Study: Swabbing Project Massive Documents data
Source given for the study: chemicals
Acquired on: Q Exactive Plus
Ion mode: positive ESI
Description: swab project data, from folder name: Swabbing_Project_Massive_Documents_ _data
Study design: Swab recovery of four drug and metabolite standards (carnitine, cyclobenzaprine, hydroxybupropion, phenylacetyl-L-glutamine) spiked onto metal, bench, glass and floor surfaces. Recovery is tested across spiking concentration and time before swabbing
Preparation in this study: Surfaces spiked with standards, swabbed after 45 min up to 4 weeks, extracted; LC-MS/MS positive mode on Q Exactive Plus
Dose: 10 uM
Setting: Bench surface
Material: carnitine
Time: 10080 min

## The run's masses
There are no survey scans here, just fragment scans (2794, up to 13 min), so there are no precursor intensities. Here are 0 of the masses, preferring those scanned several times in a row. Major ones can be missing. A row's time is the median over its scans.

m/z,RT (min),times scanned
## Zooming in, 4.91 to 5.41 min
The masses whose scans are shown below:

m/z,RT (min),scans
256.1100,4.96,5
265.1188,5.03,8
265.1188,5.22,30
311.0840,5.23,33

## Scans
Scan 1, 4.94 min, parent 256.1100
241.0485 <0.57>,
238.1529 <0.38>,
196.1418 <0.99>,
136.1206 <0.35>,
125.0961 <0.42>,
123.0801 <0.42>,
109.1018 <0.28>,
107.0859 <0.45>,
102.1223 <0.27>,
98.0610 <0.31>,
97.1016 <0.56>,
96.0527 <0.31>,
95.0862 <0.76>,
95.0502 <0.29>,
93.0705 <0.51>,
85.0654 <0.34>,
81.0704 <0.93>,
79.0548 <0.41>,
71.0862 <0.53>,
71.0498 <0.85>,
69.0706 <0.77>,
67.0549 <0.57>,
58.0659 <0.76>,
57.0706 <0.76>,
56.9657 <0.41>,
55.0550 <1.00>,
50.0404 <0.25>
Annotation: Ion formula probably C13H19ClNO2+. A better scan would help confirm this. Confidence 0.71.
Peak assignments:
- 125.0961 C8H13O+
- 123.0801 C8H11O+
- 109.1018 C8H13+
- 107.0859 C8H11+
- 98.0610 C5H8NO+
- 97.1016 C7H13+
- 95.0862 C7H11+
- 95.0502 C6H7O+
- 93.0705 C7H9+
- 85.0654 C5H9O+
- 81.0704 C6H9+
- 79.0548 C6H7+
- 71.0862 C5H11+
- 71.0498 C4H7O+
- 69.0706 C5H9+
- 67.0549 C5H7+
- 58.0659 C3H8N+
- 57.0706 C4H9+
- 55.0550 C4H7+

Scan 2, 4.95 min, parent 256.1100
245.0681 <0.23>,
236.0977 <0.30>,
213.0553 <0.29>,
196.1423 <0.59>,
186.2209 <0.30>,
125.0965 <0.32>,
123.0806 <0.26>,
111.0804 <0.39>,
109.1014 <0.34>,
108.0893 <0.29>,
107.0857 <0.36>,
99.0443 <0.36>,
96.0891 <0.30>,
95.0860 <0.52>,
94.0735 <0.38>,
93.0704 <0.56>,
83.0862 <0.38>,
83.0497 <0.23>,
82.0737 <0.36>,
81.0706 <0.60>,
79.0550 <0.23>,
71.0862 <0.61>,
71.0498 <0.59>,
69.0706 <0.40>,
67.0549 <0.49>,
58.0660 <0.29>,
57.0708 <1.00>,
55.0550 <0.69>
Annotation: Ion formula probably C13H19ClNO2+. A better scan would help confirm this. Confidence 0.71.
Peak assignments:
- 213.0553 C10H12ClNO2+•
- 125.0965 C8H13O+
- 123.0806 C8H11O+
- 111.0804 C7H11O+
- 109.1014 C8H13+
- 107.0857 C8H11+
- 99.0443 C5H7O2+
- 95.0860 C7H11+
- 93.0704 C7H9+
- 83.0862 C6H11+
- 83.0497 C5H7O+
- 81.0706 C6H9+
- 79.0550 C6H7+
- 71.0862 C5H11+
- 71.0498 C4H7O+
- 69.0706 C5H9+
- 67.0549 C5H7+
- 58.0660 C3H8N+
- 57.0708 C4H9+
- 55.0550 C4H7+

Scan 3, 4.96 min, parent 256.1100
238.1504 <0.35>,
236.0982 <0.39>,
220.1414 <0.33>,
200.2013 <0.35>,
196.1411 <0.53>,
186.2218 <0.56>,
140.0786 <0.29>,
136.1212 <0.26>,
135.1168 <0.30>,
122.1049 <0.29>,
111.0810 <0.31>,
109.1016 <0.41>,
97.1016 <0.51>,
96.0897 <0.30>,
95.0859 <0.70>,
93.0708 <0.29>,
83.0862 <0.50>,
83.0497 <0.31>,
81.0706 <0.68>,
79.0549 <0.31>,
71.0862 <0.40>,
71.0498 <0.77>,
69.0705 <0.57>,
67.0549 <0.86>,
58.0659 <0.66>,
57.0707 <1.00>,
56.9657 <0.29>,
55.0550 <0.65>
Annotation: Ion formula probably C13H19ClNO2+. Confidence 0.54.
Peak assignments:
- 135.1168 C10H15+
- 111.0810 C7H11O+
- 109.1016 C8H13+
- 97.1016 C7H13+
- 95.0859 C7H11+
- 93.0708 C7H9+
- 83.0862 C6H11+
- 83.0497 C5H7O+
- 81.0706 C6H9+
- 79.0549 C6H7+
- 71.0862 C5H11+
- 71.0498 C4H7O+
- 69.0705 C5H9+
- 67.0549 C5H7+
- 58.0659 C3H8N+
- 57.0707 C4H9+
- 55.0550 C4H7+

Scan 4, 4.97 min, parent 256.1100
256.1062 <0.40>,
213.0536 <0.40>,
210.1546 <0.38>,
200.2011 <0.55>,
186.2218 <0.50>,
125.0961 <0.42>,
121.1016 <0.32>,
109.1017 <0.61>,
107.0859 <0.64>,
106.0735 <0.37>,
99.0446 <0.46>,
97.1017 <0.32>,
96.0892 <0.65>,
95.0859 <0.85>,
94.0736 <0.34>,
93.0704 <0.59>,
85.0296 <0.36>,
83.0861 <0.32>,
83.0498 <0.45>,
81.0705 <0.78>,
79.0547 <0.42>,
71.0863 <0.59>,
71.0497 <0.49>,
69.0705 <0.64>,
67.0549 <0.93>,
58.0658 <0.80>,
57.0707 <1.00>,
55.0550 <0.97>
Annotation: Ion formula probably C13H19ClNO2+. A better scan would help confirm this. Confidence 0.71.
Peak assignments:
- 125.0961 C8H13O+
- 109.1017 C8H13+
- 107.0859 C8H11+
- 99.0446 C5H7O2+
- 97.1017 C7H13+
- 95.0859 C7H11+
- 93.0704 C7H9+
- 85.0296 C4H5O2+
- 83.0861 C6H11+
- 83.0498 C5H7O+
- 81.0705 C6H9+
- 79.0547 C6H7+
- 71.0863 C5H11+
- 71.0497 C4H7O+
- 69.0705 C5H9+
- 67.0549 C5H7+
- 58.0658 C3H8N+
- 57.0707 C4H9+
- 55.0550 C4H7+

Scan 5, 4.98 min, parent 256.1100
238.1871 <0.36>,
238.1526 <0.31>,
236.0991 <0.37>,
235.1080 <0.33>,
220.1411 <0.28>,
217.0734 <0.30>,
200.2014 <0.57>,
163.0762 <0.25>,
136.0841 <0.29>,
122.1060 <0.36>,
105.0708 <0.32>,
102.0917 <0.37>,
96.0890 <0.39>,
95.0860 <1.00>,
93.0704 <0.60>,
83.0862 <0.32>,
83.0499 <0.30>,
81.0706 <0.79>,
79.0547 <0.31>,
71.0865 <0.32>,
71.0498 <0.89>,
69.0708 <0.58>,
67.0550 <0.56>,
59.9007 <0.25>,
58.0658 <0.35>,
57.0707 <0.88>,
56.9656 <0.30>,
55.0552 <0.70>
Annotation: Ion formula probably C13H19ClNO2+. Confidence 0.54.
Peak assignments:
- 163.0762 C10H11O2+ loss of C3H8ClN
- 105.0708 C8H9+
- 102.0917 C5H12NO+
- 95.0860 C7H11+
- 93.0704 C7H9+
- 83.0862 C6H11+
- 83.0499 C5H7O+
- 81.0706 C6H9+
- 79.0547 C6H7+
- 71.0865 C5H11+
- 71.0498 C4H7O+
- 69.0708 C5H9+
- 67.0550 C5H7+
- 58.0658 C3H8N+
- 57.0707 C4H9+
- 55.0552 C4H7+

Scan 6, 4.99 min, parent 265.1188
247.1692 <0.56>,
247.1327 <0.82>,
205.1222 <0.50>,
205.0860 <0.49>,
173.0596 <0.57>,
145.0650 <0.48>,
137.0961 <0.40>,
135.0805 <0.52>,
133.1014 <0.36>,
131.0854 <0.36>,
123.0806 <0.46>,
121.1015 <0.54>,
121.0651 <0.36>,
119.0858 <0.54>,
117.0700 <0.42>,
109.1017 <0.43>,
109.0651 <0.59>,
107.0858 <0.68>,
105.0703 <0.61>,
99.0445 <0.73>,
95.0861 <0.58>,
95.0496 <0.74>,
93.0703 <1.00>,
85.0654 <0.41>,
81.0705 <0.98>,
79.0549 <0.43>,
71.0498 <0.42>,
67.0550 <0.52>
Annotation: Likely Phenylacetylglutamine, NC(=O)CCC(NC(=O)Cc1ccccc1)C(=O)O (C13H16N2O4, [M+H]+). Confidence 0.75. Likely class: Carboxylic acids and derivatives. A better scan would help confirm this.
Candidates for C13H16N2O4 [M+H]+, with the chance of each:
- Phenylacetylglutamine, NC(=O)CCC(NC(=O)Cc1ccccc1)C(=O)O: 75%
- not listed: 25%
Peak assignments:
- 205.0860 C12H13O3+ loss of CH4N2O
- 173.0596 C11H9O2+ loss of C2H8N2O2
- 145.0650 C10H9O+
- 137.0961 C9H13O+
- 135.0805 C9H11O+
- 133.1014 C10H13+
- 131.0854 C10H11+
- 123.0806 C8H11O+
- 121.0651 C8H9O+ from *C(=O)Cc1ccccc1
- 119.0858 C9H11+
- 117.0700 C9H9+
- 109.1017 C8H13+
- 109.0651 C7H9O+
- 107.0858 C8H11+
- 105.0703 C8H9+
- 99.0445 C5H7O2+
- 95.0861 C7H11+
- 95.0496 C6H7O+
- 93.0703 C7H9+ from *Cc1ccccc1
- 85.0654 C5H9O+
- 81.0705 C6H9+
- 79.0549 C6H7+ from *c1ccccc1
- 71.0498 C4H7O+
- 67.0550 C5H7+

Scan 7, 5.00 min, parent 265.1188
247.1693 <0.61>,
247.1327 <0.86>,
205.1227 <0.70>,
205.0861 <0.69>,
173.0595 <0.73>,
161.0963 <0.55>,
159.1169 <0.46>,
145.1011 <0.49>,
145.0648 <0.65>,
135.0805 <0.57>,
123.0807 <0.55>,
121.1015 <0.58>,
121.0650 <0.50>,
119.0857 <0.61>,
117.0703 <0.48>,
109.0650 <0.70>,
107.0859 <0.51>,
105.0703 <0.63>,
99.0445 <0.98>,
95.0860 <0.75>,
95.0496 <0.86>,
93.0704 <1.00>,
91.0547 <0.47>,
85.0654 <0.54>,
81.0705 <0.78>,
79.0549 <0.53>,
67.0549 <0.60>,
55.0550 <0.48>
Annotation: Likely Phenylacetylglutamine, NC(=O)CCC(NC(=O)Cc1ccccc1)C(=O)O (C13H16N2O4, [M+H]+). A better scan would help confirm this. Confidence 0.75.
Candidates for C13H16N2O4 [M+H]+, with the chance of each:
- Phenylacetylglutamine, NC(=O)CCC(NC(=O)Cc1ccccc1)C(=O)O: 75%
- not listed: 25%
Peak assignments:
- 205.0861 C12H13O3+ loss of CH4N2O
- 173.0595 C11H9O2+ loss of C2H8N2O2
- 161.0963 C11H13O+
- 159.1169 C12H15+
- 145.1011 C11H13+
- 145.0648 C10H9O+
- 135.0805 C9H11O+
- 123.0807 C8H11O+
- 121.0650 C8H9O+ from *C(=O)Cc1ccccc1
- 119.0857 C9H11+
- 117.0703 C9H9+
- 109.0650 C7H9O+
- 107.0859 C8H11+
- 105.0703 C8H9+
- 99.0445 C5H7O2+
- 95.0860 C7H11+
- 95.0496 C6H7O+
- 93.0704 C7H9+ from *Cc1ccccc1
- 91.0547 C7H7+ benzyl/tropylium
- 85.0654 C5H9O+
- 81.0705 C6H9+
- 79.0549 C6H7+ from *c1ccccc1
- 67.0549 C5H7+
- 55.0550 C4H7+

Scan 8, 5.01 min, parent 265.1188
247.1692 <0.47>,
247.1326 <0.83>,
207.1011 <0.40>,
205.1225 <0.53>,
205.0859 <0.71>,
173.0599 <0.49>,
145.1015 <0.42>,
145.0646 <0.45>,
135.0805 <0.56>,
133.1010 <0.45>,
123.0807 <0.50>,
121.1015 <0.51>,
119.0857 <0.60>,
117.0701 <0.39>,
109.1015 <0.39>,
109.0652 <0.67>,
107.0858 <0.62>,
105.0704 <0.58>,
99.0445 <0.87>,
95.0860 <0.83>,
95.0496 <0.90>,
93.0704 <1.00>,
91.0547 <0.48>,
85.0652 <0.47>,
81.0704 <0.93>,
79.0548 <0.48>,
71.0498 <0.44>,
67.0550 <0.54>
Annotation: Likely Phenylacetylglutamine, NC(=O)CCC(NC(=O)Cc1ccccc1)C(=O)O (C13H16N2O4, [M+H]+). Confidence 0.75. Likely class: Carboxylic acids and derivatives. A better scan would help confirm this.
Candidates for C13H16N2O4 [M+H]+, with the chance of each:
- Phenylacetylglutamine, NC(=O)CCC(NC(=O)Cc1ccccc1)C(=O)O: 75%
- not listed: 25%
Peak assignments:
- 207.1011 C12H15O3+ loss of CH2N2O
- 205.0859 C12H13O3+ loss of CH4N2O
- 173.0599 C11H9O2+ loss of C2H8N2O2
- 145.1015 C11H13+
- 145.0646 C10H9O+
- 135.0805 C9H11O+
- 133.1010 C10H13+
- 123.0807 C8H11O+
- 119.0857 C9H11+
- 117.0701 C9H9+
- 109.1015 C8H13+
- 109.0652 C7H9O+
- 107.0858 C8H11+
- 105.0704 C8H9+
- 99.0445 C5H7O2+
- 95.0860 C7H11+
- 95.0496 C6H7O+
- 93.0704 C7H9+ from *Cc1ccccc1
- 91.0547 C7H7+ benzyl/tropylium
- 85.0652 C5H9O+
- 81.0704 C6H9+
- 79.0548 C6H7+ from *c1ccccc1
- 71.0498 C4H7O+
- 67.0550 C5H7+

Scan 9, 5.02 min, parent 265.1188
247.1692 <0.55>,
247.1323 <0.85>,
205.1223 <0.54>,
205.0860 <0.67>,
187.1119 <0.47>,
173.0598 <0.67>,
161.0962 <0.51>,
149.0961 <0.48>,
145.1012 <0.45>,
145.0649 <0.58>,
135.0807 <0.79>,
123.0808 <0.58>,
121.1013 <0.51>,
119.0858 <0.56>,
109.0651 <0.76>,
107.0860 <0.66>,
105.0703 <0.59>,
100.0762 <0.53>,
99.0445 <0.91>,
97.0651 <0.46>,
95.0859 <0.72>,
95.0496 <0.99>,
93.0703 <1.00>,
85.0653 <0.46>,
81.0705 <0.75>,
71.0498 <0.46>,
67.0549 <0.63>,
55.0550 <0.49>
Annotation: Likely Phenylacetylglutamine, NC(=O)CCC(NC(=O)Cc1ccccc1)C(=O)O (C13H16N2O4, [M+H]+). Confidence 0.75. Likely class: Carboxylic acids and derivatives. A better scan would help confirm this.
Candidates for C13H16N2O4 [M+H]+, with the chance of each:
- Phenylacetylglutamine, NC(=O)CCC(NC(=O)Cc1ccccc1)C(=O)O: 75%
- not listed: 25%
Peak assignments:
- 205.0860 C12H13O3+ loss of CH4N2O
- 173.0598 C11H9O2+ loss of C2H8N2O2
- 161.0962 C11H13O+
- 149.0961 C10H13O+
- 145.1012 C11H13+
- 145.0649 C10H9O+
- 135.0807 C9H11O+
- 123.0808 C8H11O+
- 119.0858 C9H11+
- 109.0651 C7H9O+
- 107.0860 C8H11+
- 105.0703 C8H9+
- 100.0762 C5H10NO+
- 99.0445 C5H7O2+
- 97.0651 C6H9O+
- 95.0859 C7H11+
- 95.0496 C6H7O+
- 93.0703 C7H9+ from *Cc1ccccc1
- 85.0653 C5H9O+
- 81.0705 C6H9+
- 71.0498 C4H7O+
- 67.0549 C5H7+
- 55.0550 C4H7+

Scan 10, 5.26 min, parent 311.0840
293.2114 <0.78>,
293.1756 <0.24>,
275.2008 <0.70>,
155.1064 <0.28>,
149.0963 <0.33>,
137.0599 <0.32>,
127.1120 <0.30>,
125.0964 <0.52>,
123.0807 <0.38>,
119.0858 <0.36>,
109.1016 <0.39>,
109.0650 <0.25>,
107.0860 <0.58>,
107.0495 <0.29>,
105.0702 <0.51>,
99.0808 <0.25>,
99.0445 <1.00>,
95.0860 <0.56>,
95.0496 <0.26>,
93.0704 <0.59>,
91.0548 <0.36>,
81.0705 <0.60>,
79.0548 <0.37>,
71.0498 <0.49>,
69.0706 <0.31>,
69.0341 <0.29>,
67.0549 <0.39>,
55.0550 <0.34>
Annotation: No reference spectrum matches. No confident formula. Low-mass fragments fit 119.0858 C9H11+, 109.1016 C8H13+, 107.0860 C8H11+, 105.0702 C8H9+, 95.0860 C7H11+, 93.0704 C7H9+, 91.0548 C7H7+, 81.0705 C6H9+, 79.0548 C6H7+, 71.0498 C4H7O+, 69.0706 C5H9+, 69.0341 C4H5O+, 67.0549 C5H7+, 55.0550 C4H7+.

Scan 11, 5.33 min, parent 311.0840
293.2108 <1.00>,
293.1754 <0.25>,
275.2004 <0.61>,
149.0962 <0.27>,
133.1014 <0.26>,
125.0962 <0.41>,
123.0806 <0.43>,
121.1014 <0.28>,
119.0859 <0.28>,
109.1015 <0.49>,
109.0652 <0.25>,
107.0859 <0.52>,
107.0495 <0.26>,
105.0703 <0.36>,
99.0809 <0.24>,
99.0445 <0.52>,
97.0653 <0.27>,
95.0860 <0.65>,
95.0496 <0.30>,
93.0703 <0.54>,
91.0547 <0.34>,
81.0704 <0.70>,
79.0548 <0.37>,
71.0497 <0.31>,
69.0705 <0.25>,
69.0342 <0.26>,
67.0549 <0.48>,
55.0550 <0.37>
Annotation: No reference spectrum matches. No confident formula. Low-mass fragments fit 119.0859 C9H11+, 109.1015 C8H13+, 107.0859 C8H11+, 105.0703 C8H9+, 95.0860 C7H11+, 93.0703 C7H9+, 91.0547 C7H7+, 81.0704 C6H9+, 79.0548 C6H7+, 71.0497 C4H7O+, 69.0705 C5H9+, 69.0342 C4H5O+, 67.0549 C5H7+, 55.0550 C4H7+.

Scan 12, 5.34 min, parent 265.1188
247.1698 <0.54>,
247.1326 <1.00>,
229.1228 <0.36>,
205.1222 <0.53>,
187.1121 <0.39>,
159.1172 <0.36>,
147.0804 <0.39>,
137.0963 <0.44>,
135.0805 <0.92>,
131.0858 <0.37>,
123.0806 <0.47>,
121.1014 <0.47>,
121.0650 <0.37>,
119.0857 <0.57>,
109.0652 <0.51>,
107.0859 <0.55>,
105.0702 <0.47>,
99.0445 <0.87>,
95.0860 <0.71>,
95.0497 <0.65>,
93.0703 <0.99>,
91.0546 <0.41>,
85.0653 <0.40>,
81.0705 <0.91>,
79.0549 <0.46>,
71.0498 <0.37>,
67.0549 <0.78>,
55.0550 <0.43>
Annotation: Ion formula probably C13H17N2O4+. A better scan would help confirm this. Confidence 0.85.
Peak assignments:
- 159.1172 C12H15+
- 147.0804 C10H11O+
- 137.0963 C9H13O+
- 135.0805 C9H11O+
- 131.0858 C10H11+
- 123.0806 C8H11O+
- 121.0650 C8H9O+
- 119.0857 C9H11+
- 109.0652 C7H9O+
- 107.0859 C8H11+
- 105.0702 C8H9+
- 99.0445 C5H7O2+
- 95.0860 C7H11+
- 95.0497 C6H7O+
- 93.0703 C7H9+
- 91.0546 C7H7+
- 85.0653 C5H9O+
- 81.0705 C6H9+
- 79.0549 C6H7+
- 71.0498 C4H7O+
- 67.0549 C5H7+
- 55.0550 C4H7+

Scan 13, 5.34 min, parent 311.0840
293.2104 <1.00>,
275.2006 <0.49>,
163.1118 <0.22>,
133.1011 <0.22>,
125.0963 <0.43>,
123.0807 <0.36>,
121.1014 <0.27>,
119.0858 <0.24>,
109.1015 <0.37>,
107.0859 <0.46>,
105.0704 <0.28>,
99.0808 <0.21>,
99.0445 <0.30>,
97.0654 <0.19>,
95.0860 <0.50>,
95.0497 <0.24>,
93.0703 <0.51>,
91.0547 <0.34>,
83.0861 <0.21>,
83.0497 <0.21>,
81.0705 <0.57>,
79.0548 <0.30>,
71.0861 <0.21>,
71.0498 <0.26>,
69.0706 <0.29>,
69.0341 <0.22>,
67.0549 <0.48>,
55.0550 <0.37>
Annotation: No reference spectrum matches. No confident formula. Low-mass fragments fit 119.0858 C9H11+, 109.1015 C8H13+, 107.0859 C8H11+, 105.0704 C8H9+, 97.0654 C6H9O+, 95.0860 C7H11+, 95.0497 C6H7O+, 93.0703 C7H9+, 91.0547 C7H7+, 83.0861 C6H11+, 83.0497 C5H7O+, 81.0705 C6H9+, 79.0548 C6H7+, 71.0861 C5H11+, 71.0498 C4H7O+, 69.0706 C5H9+, 69.0341 C4H5O+, 67.0549 C5H7+, 55.0550 C4H7+.

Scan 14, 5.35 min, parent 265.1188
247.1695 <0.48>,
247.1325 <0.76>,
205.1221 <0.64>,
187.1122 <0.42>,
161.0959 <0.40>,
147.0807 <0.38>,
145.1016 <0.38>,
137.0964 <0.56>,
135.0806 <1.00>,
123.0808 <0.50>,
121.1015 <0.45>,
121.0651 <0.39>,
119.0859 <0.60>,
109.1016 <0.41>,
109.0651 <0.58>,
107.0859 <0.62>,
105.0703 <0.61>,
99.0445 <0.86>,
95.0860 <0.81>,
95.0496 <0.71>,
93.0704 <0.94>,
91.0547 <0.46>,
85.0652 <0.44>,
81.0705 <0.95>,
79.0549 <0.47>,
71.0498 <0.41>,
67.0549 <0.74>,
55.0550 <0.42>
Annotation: Ion formula probably C13H17N2O4+. A better scan would help confirm this. Confidence 0.83.
Candidates for C13H16N2O4 [M+H]+, with the chance of each:
- Phenylacetylglutamine, NC(=O)CCC(NC(=O)Cc1ccccc1)C(=O)O: 17%
- not listed: 83%
Peak assignments:
- 161.0959 C11H13O+
- 147.0807 C10H11O+
- 145.1016 C11H13+
- 137.0964 C9H13O+
- 135.0806 C9H11O+
- 123.0808 C8H11O+
- 121.0651 C8H9O+
- 119.0859 C9H11+
- 109.1016 C8H13+
- 109.0651 C7H9O+
- 107.0859 C8H11+
- 105.0703 C8H9+
- 99.0445 C5H7O2+
- 95.0860 C7H11+
- 95.0496 C6H7O+
- 93.0704 C7H9+
- 91.0547 C7H7+
- 85.0652 C5H9O+
- 81.0705 C6H9+
- 79.0549 C6H7+
- 71.0498 C4H7O+
- 67.0549 C5H7+
- 55.0550 C4H7+

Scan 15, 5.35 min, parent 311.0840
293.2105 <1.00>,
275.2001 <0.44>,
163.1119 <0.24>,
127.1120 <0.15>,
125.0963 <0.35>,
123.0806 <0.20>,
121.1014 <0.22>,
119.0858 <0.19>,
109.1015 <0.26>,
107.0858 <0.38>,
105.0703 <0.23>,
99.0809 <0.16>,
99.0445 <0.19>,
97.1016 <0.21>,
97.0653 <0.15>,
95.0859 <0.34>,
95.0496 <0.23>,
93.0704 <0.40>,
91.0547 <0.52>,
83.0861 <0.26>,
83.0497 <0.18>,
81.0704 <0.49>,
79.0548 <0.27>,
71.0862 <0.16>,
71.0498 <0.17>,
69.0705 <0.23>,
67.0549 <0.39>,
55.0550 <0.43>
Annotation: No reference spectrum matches. No confident formula. Low-mass fragments fit 119.0858 C9H11+, 109.1015 C8H13+, 107.0858 C8H11+, 105.0703 C8H9+, 97.1016 C7H13+, 95.0859 C7H11+, 93.0704 C7H9+, 91.0547 C7H7+, 83.0861 C6H11+, 83.0497 C5H7O+, 81.0704 C6H9+, 79.0548 C6H7+, 71.0862 C5H11+, 71.0498 C4H7O+, 69.0705 C5H9+, 67.0549 C5H7+, 55.0550 C4H7+.

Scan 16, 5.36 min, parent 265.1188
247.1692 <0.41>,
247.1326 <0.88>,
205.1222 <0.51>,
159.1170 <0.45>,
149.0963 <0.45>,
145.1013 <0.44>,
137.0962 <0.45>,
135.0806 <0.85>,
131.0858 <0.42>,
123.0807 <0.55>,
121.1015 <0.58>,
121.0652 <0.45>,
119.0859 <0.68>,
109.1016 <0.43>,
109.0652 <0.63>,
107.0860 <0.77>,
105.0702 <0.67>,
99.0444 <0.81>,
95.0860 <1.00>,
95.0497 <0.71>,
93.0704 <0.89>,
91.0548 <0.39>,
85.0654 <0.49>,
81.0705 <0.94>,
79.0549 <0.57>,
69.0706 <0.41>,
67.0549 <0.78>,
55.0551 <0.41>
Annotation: Ion formula probably C13H17N2O4+. A better scan would help confirm this. Confidence 0.83.
Candidates for C13H16N2O4 [M+H]+, with the chance of each:
- Phenylacetylglutamine, NC(=O)CCC(NC(=O)Cc1ccccc1)C(=O)O: 17%
- not listed: 83%
Peak assignments:
- 159.1170 C12H15+
- 149.0963 C10H13O+
- 145.1013 C11H13+
- 137.0962 C9H13O+
- 135.0806 C9H11O+
- 131.0858 C10H11+
- 123.0807 C8H11O+
- 121.0652 C8H9O+
- 119.0859 C9H11+
- 109.1016 C8H13+
- 109.0652 C7H9O+
- 107.0860 C8H11+
- 105.0702 C8H9+
- 99.0444 C5H7O2+
- 95.0860 C7H11+
- 95.0497 C6H7O+
- 93.0704 C7H9+
- 91.0548 C7H7+
- 85.0654 C5H9O+
- 81.0705 C6H9+
- 79.0549 C6H7+
- 69.0706 C5H9+
- 67.0549 C5H7+
- 55.0551 C4H7+

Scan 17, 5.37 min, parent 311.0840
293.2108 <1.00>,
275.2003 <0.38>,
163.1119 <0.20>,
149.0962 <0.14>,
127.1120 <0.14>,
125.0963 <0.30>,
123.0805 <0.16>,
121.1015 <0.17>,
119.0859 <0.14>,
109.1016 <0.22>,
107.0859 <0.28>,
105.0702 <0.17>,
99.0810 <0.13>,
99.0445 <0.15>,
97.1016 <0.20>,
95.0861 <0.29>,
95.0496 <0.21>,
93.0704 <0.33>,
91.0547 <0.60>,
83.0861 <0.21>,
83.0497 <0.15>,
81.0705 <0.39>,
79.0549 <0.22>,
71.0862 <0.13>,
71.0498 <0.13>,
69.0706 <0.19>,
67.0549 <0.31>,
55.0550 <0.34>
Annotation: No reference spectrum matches. No confident formula. Low-mass fragments fit 119.0859 C9H11+, 109.1016 C8H13+, 107.0859 C8H11+, 105.0702 C8H9+, 97.1016 C7H13+, 95.0861 C7H11+, 93.0704 C7H9+, 91.0547 C7H7+, 83.0861 C6H11+, 83.0497 C5H7O+, 81.0705 C6H9+, 79.0549 C6H7+, 71.0862 C5H11+, 71.0498 C4H7O+, 69.0706 C5H9+, 67.0549 C5H7+, 55.0550 C4H7+.

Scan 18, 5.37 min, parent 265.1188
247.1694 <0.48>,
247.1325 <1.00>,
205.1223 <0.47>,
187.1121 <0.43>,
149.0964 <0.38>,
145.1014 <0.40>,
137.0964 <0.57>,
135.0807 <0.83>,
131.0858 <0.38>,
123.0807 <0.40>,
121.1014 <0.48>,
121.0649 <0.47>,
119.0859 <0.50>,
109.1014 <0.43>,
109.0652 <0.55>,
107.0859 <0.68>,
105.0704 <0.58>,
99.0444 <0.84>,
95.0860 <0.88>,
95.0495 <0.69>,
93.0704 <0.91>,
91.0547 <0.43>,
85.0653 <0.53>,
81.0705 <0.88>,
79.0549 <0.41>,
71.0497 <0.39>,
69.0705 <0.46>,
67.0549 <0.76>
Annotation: Ion formula probably C13H17N2O4+. A better scan would help confirm this. Confidence 0.83.
Candidates for C13H16N2O4 [M+H]+, with the chance of each:
- Phenylacetylglutamine, NC(=O)CCC(NC(=O)Cc1ccccc1)C(=O)O: 17%
- not listed: 83%
Peak assignments:
- 149.0964 C10H13O+
- 145.1014 C11H13+
- 137.0964 C9H13O+
- 135.0807 C9H11O+
- 131.0858 C10H11+
- 123.0807 C8H11O+
- 121.0649 C8H9O+
- 119.0859 C9H11+
- 109.1014 C8H13+
- 109.0652 C7H9O+
- 107.0859 C8H11+
- 105.0704 C8H9+
- 99.0444 C5H7O2+
- 95.0860 C7H11+
- 95.0495 C6H7O+
- 93.0704 C7H9+
- 91.0547 C7H7+
- 85.0653 C5H9O+
- 81.0705 C6H9+
- 79.0549 C6H7+
- 71.0497 C4H7O+
- 69.0705 C5H9+
- 67.0549 C5H7+

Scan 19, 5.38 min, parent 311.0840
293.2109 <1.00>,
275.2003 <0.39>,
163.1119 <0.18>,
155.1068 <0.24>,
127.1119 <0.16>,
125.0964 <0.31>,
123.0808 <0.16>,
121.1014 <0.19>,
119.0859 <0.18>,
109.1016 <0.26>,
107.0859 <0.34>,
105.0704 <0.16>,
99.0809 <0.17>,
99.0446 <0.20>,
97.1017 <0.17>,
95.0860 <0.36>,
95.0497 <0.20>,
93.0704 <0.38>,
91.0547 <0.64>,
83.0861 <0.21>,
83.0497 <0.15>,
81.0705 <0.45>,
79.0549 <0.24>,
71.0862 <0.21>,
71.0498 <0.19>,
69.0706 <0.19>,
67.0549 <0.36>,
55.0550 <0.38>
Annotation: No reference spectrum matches. No confident formula. Low-mass fragments fit 119.0859 C9H11+, 109.1016 C8H13+, 107.0859 C8H11+, 105.0704 C8H9+, 97.1017 C7H13+, 95.0860 C7H11+, 95.0497 C6H7O+, 93.0704 C7H9+, 91.0547 C7H7+, 83.0861 C6H11+, 81.0705 C6H9+, 79.0549 C6H7+, 71.0862 C5H11+, 71.0498 C4H7O+, 69.0706 C5H9+, 67.0549 C5H7+, 55.0550 C4H7+.

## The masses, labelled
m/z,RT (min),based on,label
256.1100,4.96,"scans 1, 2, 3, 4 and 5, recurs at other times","tentatively C13H19ClNO2+ (perhaps background, or a peak's tail)"
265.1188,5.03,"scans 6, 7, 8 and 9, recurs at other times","likely Phenylacetylglutamine, C13H16N2O4 [M+H]+ (perhaps background, or a peak's tail)"
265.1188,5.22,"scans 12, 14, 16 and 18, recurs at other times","tentatively C13H17N2O4+ (perhaps background, or a peak's tail)"
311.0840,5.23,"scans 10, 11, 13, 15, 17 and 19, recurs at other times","unassigned (perhaps background, or a peak's tail)"